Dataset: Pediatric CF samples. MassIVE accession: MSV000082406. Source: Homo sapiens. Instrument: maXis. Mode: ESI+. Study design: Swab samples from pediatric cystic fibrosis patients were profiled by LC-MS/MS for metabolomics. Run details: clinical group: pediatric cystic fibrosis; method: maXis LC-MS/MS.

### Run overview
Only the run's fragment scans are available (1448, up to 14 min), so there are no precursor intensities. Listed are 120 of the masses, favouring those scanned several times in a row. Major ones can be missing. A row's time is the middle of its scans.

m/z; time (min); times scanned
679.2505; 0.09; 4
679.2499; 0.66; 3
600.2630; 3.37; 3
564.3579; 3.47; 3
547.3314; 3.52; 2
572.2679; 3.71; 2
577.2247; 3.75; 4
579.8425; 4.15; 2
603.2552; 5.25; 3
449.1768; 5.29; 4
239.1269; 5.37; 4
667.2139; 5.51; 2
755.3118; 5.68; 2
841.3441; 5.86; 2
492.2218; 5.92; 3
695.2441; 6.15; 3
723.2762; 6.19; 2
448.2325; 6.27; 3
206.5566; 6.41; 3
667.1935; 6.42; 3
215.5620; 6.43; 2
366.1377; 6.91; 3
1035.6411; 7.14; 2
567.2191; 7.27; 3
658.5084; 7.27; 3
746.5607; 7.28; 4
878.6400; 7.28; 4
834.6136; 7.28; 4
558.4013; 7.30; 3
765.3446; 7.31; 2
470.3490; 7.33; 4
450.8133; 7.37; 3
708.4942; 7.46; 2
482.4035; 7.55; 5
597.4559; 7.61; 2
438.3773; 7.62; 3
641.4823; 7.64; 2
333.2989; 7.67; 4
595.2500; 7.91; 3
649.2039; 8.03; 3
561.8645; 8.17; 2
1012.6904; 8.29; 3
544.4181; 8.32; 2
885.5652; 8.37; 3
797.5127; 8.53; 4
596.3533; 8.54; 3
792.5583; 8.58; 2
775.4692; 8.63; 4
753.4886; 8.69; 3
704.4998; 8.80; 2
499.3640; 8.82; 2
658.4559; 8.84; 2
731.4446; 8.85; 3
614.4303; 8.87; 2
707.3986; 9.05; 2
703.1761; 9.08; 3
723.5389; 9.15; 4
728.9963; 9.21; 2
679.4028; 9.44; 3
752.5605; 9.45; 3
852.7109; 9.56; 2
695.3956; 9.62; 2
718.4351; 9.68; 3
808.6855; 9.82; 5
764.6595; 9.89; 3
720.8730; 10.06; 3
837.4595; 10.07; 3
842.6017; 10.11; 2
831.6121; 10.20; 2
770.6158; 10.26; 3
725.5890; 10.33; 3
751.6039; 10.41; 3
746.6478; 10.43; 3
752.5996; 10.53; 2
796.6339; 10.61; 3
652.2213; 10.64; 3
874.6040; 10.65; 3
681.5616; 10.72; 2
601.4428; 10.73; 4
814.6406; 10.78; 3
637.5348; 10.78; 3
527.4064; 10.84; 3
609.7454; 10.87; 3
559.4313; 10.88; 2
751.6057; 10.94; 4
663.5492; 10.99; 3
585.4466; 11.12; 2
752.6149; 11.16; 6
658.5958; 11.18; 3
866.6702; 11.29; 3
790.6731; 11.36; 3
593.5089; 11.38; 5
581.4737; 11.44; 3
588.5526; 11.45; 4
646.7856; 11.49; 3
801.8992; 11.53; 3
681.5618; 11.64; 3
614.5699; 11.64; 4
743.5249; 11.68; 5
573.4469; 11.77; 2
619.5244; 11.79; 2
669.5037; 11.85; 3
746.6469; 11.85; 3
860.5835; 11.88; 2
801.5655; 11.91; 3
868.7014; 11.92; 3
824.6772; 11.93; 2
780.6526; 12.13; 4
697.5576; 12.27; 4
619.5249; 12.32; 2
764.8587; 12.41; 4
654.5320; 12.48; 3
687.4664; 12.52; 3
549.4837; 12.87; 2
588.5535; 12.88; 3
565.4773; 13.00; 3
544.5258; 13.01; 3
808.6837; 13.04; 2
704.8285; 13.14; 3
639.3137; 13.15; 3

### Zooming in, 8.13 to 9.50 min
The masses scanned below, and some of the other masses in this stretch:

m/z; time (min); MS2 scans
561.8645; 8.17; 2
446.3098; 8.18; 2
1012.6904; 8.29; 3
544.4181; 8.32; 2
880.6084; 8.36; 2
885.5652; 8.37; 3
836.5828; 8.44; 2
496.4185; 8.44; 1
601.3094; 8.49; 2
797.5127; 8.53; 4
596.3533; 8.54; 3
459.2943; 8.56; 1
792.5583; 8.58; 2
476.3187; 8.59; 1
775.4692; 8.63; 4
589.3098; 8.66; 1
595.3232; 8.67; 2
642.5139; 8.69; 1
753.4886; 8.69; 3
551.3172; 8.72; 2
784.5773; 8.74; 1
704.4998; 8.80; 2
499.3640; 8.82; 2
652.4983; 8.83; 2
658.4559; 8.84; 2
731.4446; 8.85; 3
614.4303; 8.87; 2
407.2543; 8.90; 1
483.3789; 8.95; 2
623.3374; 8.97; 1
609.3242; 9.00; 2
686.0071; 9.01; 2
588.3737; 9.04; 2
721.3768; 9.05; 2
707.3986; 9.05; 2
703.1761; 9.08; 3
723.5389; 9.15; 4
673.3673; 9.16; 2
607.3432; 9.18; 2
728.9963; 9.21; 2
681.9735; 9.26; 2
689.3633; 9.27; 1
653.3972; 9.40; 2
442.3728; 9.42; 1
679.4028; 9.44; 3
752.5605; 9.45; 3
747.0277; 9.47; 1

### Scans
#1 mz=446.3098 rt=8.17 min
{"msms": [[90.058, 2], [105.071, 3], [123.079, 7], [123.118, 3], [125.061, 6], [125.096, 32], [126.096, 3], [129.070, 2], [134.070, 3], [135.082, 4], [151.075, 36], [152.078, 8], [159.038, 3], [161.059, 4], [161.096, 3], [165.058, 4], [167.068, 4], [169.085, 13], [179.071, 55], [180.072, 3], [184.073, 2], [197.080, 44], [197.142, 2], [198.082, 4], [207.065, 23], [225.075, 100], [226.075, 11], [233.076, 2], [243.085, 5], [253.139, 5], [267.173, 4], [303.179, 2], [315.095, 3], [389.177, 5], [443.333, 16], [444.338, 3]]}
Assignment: C23H44NO7+; most likely C23H40O7 as [M+NH4]+. No structure assigned.
Assigned peaks: 125.096 C8H13O+; 151.075 C9H11O2+; 161.059 C10H9O2+; 169.085 C9H13O3+; 179.071 C10H11O3+; 197.080 C10H13O4+; 207.065 C11H11O4+; 225.075 C11H13O5+; 243.085 C11H15O6+

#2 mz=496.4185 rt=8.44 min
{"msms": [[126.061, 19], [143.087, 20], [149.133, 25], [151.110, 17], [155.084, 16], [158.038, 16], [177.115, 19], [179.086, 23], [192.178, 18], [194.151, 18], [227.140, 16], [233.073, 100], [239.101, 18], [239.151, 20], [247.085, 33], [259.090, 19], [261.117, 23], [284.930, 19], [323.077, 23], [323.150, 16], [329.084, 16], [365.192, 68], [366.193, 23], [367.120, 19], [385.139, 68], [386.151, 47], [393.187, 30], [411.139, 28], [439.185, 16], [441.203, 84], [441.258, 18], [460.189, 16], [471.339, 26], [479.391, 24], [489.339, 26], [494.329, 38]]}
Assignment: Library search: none. No formula scored well. Neutral losses: NH3 to 479.391. Low-mass fragments fit 149.133 C11H17+.

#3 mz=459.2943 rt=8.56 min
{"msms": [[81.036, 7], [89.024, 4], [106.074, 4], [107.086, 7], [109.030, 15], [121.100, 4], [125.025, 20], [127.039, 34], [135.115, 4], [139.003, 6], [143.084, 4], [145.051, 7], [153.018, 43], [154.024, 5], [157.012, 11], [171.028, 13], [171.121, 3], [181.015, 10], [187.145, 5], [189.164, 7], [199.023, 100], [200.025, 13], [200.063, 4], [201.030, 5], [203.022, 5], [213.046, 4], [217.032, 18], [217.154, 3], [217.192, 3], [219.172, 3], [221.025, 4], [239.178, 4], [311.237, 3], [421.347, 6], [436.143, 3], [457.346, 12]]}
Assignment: C24H43O8+; most likely C24H42O8 as [M+H]+. No structure assigned.
Assigned peaks: 127.039 C6H7O3+; 153.018 C7H5O4+; 157.012 C6H5O5+; 171.028 C7H7O5+; 189.164 C14H21+; 199.023 C8H7O6+; 239.178 C18H23+
Structure candidates for C24H42O8 [M+H]+, most likely first: tetrabutyl butane-1,2,3,4-tetracarboxylate, CCCCOC(=O)CC(C(=O)OCCCC)C(CC(=O)OCCCC)C(=O)OCCCC 0.09; tetrakis(2-methylpropyl) butane-1,2,3,4-tetracarboxylate, CC(C)COC(=O)CC(C(=O)OCC(C)C)C(CC(=O)OCC(C)C)C(=O)OCC(C)C 0.04; not listed 0.87

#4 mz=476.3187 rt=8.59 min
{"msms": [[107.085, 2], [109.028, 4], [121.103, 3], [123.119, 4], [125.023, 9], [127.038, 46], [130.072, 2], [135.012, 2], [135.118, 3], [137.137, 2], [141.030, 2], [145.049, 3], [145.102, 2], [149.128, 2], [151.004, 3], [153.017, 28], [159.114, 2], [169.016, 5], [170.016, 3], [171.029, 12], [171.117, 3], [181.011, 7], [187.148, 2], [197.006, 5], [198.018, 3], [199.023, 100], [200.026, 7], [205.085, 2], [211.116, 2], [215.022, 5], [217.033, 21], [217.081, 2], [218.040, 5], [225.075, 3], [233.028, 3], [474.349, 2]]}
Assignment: C24H46NO8+; most likely C24H42O8 as [M+NH4]+. No structure assigned. Class: Carboxylic acids and derivatives.
Assigned peaks: 109.028 C6H5O2+; 125.023 C6H5O3+; 127.038 C6H7O3+; 153.017 C7H5O4+; 171.029 C7H7O5+; 199.023 C8H7O6+; 217.033 C8H9O7+
Structure candidates for C24H42O8 [M+NH4]+, most likely first: tetrabutyl butane-1,2,3,4-tetracarboxylate, CCCCOC(=O)CC(C(=O)OCCCC)C(CC(=O)OCCCC)C(=O)OCCCC 0.07; tetratert-butyl butane-1,2,3,4-tetracarboxylate, CC(C)(C)OC(=O)CC(C(=O)OC(C)(C)C)C(CC(=O)OC(C)(C)C)C(=O)OC(C)(C)C 0.06; not listed 0.87

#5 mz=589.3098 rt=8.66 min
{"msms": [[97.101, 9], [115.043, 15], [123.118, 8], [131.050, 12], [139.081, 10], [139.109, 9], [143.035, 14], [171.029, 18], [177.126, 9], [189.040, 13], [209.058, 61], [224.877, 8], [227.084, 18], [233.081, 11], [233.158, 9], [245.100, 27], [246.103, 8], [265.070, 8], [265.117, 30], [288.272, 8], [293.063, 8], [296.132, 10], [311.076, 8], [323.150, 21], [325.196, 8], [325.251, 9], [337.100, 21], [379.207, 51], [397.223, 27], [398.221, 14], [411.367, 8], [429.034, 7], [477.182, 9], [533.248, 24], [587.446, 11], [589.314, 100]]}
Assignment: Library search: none. No formula scored well. Neutral losses: C4H8 to 533.248. Low-mass fragments fit 97.101 C7H13+.

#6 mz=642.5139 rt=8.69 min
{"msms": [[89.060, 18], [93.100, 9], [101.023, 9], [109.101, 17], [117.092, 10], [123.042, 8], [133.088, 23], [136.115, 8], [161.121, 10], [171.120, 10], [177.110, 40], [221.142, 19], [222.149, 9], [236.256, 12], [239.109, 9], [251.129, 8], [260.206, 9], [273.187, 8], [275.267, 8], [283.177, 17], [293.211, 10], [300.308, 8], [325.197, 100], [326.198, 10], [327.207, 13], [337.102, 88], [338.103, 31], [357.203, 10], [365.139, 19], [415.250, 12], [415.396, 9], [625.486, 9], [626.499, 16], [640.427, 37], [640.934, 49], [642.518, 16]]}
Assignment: Composition C33H72NO10+; not identified further. A better scan would help confirm this.

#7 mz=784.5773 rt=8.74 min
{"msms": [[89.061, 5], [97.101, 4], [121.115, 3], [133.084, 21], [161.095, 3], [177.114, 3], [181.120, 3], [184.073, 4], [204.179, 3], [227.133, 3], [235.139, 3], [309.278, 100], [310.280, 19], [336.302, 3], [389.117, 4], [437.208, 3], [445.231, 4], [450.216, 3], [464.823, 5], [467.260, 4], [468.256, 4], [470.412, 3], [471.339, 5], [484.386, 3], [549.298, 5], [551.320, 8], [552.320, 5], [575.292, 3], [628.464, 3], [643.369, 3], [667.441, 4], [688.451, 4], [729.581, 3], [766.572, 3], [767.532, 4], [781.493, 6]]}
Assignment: C40H82NO13+; most likely C40H78O13 as [M+NH4]+. No structure assigned. A better scan would help confirm this.
Assigned peaks: 309.278 C20H37O2+
Structure candidates for C40H78O13 [M+NH4]+, most likely first: CCCCCCCCC=CCCCCCCCC(=O)OCCOCCOCCOCCOCCOCCOCCOCCOCCOCCOCCO (in silico) 0.13; not listed 0.87

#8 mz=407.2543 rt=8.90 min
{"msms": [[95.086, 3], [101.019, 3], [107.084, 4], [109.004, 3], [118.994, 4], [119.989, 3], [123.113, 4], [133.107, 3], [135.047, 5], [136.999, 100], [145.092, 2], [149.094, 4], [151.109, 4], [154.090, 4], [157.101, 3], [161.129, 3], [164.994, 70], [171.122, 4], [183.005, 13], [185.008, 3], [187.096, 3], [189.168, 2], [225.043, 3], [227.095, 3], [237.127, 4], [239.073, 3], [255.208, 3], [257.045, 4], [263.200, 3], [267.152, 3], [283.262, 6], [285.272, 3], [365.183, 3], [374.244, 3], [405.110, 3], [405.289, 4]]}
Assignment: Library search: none. Candidate ion formulas, none certain: C25H36NaO3+, score 0.09.

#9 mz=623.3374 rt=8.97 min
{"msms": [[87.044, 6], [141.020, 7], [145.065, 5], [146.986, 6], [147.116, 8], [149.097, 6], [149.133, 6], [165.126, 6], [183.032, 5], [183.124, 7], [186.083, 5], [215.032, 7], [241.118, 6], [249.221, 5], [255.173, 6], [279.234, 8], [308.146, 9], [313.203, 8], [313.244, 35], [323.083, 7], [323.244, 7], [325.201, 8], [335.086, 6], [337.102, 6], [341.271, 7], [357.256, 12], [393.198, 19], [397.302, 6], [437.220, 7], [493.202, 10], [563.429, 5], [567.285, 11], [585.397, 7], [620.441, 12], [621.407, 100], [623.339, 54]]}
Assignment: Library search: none. No formula scored well. Low-mass fragments fit 149.133 C11H17+, 147.116 C11H15+, 87.044 C4H7O2+.

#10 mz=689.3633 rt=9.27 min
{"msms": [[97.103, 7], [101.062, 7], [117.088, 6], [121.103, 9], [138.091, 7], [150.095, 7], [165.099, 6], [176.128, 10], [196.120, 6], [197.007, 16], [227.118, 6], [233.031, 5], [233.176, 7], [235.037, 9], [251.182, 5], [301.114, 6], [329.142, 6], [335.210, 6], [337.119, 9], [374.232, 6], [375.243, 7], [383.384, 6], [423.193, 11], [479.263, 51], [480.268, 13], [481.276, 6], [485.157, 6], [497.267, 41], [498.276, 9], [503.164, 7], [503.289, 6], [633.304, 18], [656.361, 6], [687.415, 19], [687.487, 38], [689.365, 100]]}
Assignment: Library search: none. No formula scored well. Low-mass fragments fit 138.091 C8H12NO+.

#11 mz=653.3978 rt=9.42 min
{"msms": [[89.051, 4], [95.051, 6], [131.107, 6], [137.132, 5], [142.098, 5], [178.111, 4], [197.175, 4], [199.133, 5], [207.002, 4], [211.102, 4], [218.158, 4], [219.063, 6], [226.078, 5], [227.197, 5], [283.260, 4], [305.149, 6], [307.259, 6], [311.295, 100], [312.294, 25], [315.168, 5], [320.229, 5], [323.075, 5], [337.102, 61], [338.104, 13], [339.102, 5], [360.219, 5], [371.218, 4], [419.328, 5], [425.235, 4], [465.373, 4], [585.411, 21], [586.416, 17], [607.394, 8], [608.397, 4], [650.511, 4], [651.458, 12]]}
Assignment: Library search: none. No formula scored well. Low-mass fragments fit 137.132 C10H17+, 131.107 C7H15O2+.

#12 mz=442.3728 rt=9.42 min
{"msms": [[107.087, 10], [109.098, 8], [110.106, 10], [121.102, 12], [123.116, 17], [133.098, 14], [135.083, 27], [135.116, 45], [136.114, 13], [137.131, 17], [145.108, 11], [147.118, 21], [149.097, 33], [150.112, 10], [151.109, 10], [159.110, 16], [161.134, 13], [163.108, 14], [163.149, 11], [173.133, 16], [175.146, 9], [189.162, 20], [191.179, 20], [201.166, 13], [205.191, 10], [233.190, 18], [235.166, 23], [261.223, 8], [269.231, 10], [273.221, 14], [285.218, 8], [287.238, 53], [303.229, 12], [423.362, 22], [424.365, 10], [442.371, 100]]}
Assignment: Tentative composition C30H49O2+. What was isolated is the M+1 isotope of that ion.

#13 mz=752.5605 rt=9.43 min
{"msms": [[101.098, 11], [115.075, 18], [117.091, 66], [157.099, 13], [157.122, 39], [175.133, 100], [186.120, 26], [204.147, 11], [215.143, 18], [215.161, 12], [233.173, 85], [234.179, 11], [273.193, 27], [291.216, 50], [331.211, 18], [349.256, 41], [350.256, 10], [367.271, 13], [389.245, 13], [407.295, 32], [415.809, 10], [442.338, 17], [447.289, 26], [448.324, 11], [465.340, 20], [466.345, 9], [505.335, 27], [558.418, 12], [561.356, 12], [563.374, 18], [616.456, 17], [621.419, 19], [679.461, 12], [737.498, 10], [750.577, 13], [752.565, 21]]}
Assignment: Tentative composition C43H79NO7P+. A better scan would help confirm this.

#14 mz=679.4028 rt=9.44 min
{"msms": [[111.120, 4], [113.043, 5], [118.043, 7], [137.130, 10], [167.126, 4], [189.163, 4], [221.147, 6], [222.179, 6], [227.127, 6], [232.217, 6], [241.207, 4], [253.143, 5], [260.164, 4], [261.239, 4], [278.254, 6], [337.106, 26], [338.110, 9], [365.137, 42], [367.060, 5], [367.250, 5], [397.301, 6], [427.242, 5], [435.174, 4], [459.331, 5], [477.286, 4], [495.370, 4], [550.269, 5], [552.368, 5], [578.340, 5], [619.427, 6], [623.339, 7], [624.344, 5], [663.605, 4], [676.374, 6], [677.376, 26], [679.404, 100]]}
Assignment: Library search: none. No formula scored well. Neutral losses: C4H8 to 623.339.

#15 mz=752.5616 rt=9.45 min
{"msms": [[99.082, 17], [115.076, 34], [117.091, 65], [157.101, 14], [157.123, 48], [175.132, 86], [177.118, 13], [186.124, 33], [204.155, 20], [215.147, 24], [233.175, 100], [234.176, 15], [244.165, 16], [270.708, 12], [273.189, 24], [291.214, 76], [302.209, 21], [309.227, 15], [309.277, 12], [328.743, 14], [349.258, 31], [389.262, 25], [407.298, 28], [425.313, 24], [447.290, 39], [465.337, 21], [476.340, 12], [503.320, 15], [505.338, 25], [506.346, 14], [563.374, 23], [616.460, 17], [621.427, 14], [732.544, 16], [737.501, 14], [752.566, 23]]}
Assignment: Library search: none. No formula scored well. Low-mass fragments fit 157.123 C9H17O2+, 157.101 C12H13+, 117.091 C6H13O2+.

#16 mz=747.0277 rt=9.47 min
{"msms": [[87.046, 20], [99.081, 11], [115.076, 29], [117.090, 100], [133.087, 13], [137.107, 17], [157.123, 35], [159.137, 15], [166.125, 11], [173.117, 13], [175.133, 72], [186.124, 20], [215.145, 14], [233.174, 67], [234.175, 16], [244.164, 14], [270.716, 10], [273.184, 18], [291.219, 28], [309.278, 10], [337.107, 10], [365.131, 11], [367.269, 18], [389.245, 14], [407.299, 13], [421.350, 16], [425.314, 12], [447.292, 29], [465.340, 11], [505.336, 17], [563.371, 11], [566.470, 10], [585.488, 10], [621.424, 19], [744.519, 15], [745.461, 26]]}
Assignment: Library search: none. No formula scored well. Low-mass fragments fit 173.117 C9H17O3+, 137.107 C8H13N2+, 99.081 C6H11O+.

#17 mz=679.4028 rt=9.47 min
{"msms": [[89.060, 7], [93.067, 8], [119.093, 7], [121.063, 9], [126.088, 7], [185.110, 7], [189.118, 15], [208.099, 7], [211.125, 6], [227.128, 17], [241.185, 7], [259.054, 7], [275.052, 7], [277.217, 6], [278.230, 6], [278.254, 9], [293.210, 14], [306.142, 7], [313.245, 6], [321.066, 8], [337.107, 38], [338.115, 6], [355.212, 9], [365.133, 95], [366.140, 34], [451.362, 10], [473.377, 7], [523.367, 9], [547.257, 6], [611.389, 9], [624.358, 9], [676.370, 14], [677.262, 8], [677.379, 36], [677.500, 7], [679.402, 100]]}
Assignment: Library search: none. No formula scored well. Low-mass fragments fit 89.060 C4H9O2+.

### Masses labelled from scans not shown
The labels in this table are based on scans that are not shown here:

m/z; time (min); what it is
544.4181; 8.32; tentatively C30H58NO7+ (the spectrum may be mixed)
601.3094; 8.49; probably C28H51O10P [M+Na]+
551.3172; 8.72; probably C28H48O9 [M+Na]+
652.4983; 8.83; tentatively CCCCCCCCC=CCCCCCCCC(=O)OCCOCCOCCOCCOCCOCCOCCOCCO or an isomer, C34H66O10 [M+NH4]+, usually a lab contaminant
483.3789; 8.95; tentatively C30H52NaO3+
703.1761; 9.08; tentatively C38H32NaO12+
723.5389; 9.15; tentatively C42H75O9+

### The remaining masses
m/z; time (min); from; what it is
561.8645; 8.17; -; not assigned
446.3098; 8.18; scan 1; probably C23H40O7 [M+NH4]+
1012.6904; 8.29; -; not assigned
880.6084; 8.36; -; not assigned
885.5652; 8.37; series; likely a PEG-type polymer or detergent, one of a series 44.026 Da apart in neutral mass
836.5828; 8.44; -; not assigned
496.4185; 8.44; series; likely a PEG-type polymer or detergent, one of a series 44.026 Da apart in neutral mass
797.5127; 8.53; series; likely a PEG-type polymer or detergent, one of a series 44.026 Da apart in neutral mass
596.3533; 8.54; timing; probably [M+NH4]+ of the molecule that gives 601.3094 (C28H51O10P)
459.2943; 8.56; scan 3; probably C24H42O8 [M+H]+
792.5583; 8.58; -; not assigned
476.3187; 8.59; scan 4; probably C24H42O8 [M+NH4]+
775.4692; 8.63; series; likely a PEG-type polymer or detergent, one of a series 44.026 Da apart in neutral mass
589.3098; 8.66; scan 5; not assigned
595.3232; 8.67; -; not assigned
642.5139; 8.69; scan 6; probably C33H72NO10+
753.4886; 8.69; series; likely a PEG-type polymer or detergent, one of a series 44.026 Da apart in neutral mass
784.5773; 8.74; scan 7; probably C40H78O13 [M+NH4]+
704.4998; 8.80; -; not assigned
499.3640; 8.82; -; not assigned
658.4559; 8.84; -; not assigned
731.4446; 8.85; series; likely a PEG-type polymer or detergent, one of a series 44.026 Da apart in neutral mass
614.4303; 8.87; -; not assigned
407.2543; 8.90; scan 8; not assigned
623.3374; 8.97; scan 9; not assigned
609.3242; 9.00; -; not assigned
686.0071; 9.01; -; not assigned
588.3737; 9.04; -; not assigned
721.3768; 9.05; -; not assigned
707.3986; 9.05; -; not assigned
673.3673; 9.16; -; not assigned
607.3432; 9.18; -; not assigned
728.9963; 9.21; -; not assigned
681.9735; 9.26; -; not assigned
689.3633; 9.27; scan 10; not assigned
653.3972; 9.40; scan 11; not assigned
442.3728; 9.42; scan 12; perhaps an isotope peak of C30H49O2+
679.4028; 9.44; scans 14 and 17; not assigned
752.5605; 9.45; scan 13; tentatively C43H79NO7P+
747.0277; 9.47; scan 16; not assigned

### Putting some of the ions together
- At 8.49 min, 2 masses probably come from one molecule, C28H51O10P: 601.3094 [M+Na]+ and 596.3533 [M+NH4]+.